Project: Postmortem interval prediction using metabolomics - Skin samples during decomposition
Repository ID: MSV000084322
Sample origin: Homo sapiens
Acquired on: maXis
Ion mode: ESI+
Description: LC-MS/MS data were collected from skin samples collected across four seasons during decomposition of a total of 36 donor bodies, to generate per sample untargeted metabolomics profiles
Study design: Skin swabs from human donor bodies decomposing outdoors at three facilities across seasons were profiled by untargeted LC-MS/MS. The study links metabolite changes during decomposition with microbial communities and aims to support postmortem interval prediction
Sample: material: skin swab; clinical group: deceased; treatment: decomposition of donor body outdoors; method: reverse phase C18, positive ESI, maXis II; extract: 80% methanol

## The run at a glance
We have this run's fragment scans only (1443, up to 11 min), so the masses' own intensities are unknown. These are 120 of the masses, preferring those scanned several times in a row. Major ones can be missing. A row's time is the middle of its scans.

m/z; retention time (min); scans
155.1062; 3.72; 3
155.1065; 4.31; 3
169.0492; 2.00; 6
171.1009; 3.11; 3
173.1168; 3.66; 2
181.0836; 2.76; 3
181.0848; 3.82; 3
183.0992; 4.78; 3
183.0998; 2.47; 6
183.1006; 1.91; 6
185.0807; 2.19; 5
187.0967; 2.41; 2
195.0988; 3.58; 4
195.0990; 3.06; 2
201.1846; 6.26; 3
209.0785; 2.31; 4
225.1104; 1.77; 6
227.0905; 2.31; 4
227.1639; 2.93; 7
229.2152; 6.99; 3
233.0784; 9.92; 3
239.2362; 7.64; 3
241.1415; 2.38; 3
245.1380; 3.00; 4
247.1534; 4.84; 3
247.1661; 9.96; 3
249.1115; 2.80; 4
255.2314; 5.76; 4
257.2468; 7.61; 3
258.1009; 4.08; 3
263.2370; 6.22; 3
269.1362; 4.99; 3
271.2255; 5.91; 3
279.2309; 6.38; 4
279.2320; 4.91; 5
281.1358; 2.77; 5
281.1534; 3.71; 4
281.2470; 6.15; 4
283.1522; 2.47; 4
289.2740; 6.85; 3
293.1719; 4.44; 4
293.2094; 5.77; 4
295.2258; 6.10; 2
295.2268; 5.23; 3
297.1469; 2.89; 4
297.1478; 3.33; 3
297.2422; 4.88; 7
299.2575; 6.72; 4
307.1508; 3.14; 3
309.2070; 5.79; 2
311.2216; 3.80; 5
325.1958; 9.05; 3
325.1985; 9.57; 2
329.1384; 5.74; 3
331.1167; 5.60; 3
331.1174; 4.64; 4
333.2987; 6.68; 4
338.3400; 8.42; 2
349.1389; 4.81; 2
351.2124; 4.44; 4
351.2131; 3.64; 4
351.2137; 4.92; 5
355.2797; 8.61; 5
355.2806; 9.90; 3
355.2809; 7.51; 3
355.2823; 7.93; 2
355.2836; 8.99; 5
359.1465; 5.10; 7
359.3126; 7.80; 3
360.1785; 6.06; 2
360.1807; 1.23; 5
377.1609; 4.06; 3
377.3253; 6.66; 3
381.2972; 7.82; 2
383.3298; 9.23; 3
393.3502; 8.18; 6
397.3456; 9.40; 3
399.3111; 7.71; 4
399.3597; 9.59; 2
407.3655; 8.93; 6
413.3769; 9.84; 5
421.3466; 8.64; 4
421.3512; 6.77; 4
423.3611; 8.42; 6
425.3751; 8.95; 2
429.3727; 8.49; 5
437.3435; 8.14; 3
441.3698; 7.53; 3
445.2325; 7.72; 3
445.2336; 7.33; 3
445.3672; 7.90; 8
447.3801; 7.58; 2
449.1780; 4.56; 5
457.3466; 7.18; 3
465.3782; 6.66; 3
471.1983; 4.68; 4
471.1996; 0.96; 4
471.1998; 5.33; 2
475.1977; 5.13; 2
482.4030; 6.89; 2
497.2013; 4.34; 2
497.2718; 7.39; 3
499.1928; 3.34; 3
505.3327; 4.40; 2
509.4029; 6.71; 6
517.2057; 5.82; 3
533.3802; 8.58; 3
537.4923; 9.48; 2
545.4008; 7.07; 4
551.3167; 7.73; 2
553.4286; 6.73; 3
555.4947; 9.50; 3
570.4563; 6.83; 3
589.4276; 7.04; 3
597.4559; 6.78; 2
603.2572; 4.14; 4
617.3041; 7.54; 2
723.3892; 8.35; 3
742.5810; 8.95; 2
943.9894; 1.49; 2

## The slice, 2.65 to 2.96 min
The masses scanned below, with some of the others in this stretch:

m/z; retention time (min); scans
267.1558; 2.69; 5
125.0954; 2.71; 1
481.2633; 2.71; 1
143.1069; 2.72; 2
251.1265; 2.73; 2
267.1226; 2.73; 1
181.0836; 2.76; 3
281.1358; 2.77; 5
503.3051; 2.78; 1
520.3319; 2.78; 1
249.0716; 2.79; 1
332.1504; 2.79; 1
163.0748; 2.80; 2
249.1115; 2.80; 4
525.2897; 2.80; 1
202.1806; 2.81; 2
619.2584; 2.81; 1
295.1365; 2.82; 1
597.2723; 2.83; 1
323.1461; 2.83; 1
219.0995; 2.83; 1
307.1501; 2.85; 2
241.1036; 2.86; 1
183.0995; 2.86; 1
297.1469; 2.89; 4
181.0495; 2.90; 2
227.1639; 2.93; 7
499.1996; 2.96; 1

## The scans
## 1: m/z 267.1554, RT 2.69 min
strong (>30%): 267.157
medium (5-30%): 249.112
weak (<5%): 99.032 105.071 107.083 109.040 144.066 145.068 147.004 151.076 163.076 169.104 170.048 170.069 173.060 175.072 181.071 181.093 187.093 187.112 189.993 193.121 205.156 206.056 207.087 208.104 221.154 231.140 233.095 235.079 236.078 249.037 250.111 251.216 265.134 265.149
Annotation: Ion formula probably C15H23O4+. This scan alone may not settle the call.

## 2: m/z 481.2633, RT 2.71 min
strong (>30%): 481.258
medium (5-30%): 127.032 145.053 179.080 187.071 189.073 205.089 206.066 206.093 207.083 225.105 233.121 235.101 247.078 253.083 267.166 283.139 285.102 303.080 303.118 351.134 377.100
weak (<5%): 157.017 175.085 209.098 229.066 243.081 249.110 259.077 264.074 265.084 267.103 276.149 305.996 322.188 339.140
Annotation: Ion formula probably C20H42NaO11+. Another ion of the same compound would help confirm this.

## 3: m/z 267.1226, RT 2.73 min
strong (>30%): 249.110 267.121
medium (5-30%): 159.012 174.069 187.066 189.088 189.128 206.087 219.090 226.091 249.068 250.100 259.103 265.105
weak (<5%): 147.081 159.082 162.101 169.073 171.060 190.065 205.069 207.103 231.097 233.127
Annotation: Ion formula probably C14H19O5+.
Peaks:
  267.121 precursor
  249.110 C14H17O4+ loss of H2O
  207.103 C12H15O3+ loss of C2H4O2
  189.128 C13H17O+ loss of CH2O4
  159.082 C11H11O+
  147.081 C10H11O+

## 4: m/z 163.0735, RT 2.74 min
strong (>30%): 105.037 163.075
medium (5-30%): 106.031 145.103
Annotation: Ion formula C10H11O2+; adduct and structure open. This scan alone may not settle the call.

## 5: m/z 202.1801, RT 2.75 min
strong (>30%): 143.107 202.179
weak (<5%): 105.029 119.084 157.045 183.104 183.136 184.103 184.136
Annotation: Ion formula C11H24NO2+; adduct and structure open. This scan alone may not settle the call.
Candidates for C11H24NO2 [M]+, with the chance of each:
  17% Hexanoylcholine, CCCCCC(=O)OCC[N+](C)(C)C
  4% 2-(2,3-dimethylbutanoyloxy)ethyl-trimethylazanium, CC(C)C(C)C(=O)OCC[N+](C)(C)C
  79% other
Peaks:
  202.179 precursor
  143.107 C8H15O2+ loss of C3H9N

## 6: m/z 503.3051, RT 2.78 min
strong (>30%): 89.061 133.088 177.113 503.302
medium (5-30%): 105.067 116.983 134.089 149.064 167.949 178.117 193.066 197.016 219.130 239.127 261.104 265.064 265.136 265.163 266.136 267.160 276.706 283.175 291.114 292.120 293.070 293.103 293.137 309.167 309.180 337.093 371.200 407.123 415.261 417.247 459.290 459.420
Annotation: [M+H]+ of C22H46O12, probably undecaethylene glycol, OCCOCCOCCOCCOCCOCCOCCOCCOCCOCCOCCO.

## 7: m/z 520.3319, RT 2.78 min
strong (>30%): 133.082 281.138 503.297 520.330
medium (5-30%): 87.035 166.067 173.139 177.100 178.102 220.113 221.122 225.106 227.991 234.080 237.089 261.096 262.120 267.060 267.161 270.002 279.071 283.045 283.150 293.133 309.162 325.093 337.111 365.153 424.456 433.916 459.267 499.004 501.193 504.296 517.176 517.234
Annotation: Comes out with scan 6, and the two masses fit one molecule, C22H46O12, as [M+H]+ there and [M+NH4]+ here. So this ion is probably C22H50NO12+.

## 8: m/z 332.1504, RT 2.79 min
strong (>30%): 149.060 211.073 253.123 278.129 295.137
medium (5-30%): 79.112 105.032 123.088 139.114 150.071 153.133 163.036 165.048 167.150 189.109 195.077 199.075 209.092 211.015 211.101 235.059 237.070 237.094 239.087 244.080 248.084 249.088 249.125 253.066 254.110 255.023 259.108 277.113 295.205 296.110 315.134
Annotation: Ion formula C18H22NO5+; adduct and structure open. This scan alone may not settle the call. Much of the strong signal is not assigned to this ion.

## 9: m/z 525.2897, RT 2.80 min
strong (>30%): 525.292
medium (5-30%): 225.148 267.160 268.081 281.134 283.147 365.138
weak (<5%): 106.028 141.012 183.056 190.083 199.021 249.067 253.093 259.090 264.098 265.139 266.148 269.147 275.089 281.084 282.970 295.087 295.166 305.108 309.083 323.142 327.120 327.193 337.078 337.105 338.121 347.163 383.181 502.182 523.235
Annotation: Appears at about the same time as scan 6, and together they fit one molecule, C22H46O12, as [M+H]+ there and [M+Na]+ here. So this ion is probably C22H46NaO12+.

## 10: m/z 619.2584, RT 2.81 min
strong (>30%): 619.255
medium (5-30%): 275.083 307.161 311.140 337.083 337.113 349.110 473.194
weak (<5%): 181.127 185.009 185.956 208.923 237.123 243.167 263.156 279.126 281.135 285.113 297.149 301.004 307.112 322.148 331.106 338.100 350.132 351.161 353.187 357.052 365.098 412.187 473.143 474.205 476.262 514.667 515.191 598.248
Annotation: Ion C26H44NaO15+, likely [M+Na]+ of C26H44O15; structure open. Another ion of the same compound would help confirm this.
Peaks:
  619.255 precursor
  473.143 C15H30NaO15+
  331.106 C14H19O9+
  285.113 C17H17O4+
  279.126 C15H19O5+
  185.009 C7H5O6+

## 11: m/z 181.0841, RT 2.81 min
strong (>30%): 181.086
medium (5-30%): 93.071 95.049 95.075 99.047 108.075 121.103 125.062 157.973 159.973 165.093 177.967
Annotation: Ion formula probably C10H13O3+. This scan alone may not settle the call.

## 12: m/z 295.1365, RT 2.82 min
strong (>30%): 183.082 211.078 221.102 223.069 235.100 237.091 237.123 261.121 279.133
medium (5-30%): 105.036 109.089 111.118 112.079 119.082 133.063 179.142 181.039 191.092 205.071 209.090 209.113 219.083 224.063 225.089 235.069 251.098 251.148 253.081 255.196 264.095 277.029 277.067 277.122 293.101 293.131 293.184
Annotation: Neutral losses: CH5N to 264.095, CO2 to 251.148. Low-mass fragments fit 111.118 C8H15+. No confident formula. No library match.

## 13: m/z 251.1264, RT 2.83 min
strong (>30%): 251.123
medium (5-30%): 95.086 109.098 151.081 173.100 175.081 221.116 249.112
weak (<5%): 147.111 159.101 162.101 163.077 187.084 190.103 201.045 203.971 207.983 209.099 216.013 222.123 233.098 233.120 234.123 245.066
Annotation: Neutral losses: CH2O to 221.116. Low-mass fragments fit 147.111 C6H15N2O2+. No confident formula. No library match.

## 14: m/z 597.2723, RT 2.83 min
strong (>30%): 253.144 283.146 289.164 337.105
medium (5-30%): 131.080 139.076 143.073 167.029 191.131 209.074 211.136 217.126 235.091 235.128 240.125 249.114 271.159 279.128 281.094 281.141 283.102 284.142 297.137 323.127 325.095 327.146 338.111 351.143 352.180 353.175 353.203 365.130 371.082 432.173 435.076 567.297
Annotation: Elutes with scan 10, and the two masses fit one molecule, C26H44O15, as [M+Na]+ there and [M+H]+ here. So this ion is probably C26H45O15+.

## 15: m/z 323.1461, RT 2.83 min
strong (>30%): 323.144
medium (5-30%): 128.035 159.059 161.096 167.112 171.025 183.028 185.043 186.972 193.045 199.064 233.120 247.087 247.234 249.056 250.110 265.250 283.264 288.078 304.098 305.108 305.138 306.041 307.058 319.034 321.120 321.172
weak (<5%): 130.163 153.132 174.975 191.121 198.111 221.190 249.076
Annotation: Neutral losses: H2O to 305.138, C6H10O5 to 161.096. No confident formula. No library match.

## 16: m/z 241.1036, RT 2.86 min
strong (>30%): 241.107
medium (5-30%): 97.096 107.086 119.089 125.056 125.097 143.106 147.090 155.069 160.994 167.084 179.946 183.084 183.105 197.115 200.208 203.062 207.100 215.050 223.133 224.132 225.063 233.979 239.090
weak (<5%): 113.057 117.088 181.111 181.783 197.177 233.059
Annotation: Ion formula probably C10H18NaO5+. Another ion of the same compound would help confirm this.

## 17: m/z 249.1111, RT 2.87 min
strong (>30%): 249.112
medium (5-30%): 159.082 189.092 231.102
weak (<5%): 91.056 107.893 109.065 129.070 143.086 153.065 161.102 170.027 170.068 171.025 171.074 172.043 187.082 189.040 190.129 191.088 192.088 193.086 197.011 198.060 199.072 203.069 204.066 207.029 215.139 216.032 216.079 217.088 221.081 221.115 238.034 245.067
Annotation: Ion formula probably C14H17O4+.

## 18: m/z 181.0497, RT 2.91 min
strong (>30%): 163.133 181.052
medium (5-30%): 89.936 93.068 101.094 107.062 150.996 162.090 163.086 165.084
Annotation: Ion formula probably C9H9O4+. This scan alone may not settle the call.

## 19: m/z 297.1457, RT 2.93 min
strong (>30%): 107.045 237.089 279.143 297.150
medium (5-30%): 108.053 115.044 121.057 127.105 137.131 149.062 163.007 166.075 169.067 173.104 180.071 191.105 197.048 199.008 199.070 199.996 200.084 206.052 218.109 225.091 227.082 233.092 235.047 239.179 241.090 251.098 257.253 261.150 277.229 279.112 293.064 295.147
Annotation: Ion formula probably C19H21O3+. This scan alone may not settle the call. Much of the strong signal is not assigned to this ion.

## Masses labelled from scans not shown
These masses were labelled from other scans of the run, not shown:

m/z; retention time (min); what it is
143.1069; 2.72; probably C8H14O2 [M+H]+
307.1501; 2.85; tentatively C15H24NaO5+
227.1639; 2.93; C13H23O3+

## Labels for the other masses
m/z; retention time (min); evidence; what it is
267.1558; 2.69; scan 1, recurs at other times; tentatively C15H23O4+ (perhaps background, or a peak's tail)
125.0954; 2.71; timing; probably [M+H-H2O]+ of the molecule that gives 143.1069 (C8H14O2)
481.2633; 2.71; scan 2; tentatively C20H42NaO11+
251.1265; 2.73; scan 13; no label
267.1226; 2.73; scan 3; tentatively C14H19O5+
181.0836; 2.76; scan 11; tentatively C10H13O3+
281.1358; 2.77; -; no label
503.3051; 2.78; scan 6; likely undecaethylene glycol, C22H46O12 [M+H]+, usually a lab contaminant
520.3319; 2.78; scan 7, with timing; probably [M+NH4]+ of the molecule that gives 503.3051 (likely undecaethylene glycol), usually a lab contaminant
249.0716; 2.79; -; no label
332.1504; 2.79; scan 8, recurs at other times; probably C18H22NO5+ (the spectrum may be mixed) (perhaps background, or a peak's tail)
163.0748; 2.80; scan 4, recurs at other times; probably C10H11O2+ (perhaps background, or a peak's tail)
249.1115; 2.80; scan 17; tentatively C14H17O4+
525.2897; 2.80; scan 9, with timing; probably [M+Na]+ of the molecule that gives 503.3051 (likely undecaethylene glycol), usually a lab contaminant
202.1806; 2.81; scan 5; probably C11H24NO2+
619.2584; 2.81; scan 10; probably C26H44O15 [M+Na]+
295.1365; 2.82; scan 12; no label
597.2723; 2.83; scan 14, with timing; probably [M+H]+ of the molecule that gives 619.2584 (C26H44O15)
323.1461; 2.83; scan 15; no label
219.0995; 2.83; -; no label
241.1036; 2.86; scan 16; tentatively C10H18NaO5+
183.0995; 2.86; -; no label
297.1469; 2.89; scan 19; tentatively C19H21O3+ (the spectrum may be mixed)
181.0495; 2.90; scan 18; tentatively C9H9O4+
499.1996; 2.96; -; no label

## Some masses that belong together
- At 2.72 min, 2 masses probably come from one molecule, C8H14O2: 143.1069 [M+H]+ and 125.0954 [M+H-H2O]+.
- At 2.78 min, 3 masses probably come from one molecule, likely undecaethylene glycol (C22H46O12), usually a lab contaminant: 503.3051 [M+H]+, 525.2897 [M+Na]+ and 520.3319 [M+NH4]+.
- At 2.81 min, 2 masses probably come from one molecule, C26H44O15: 619.2584 [M+Na]+ and 597.2723 [M+H]+.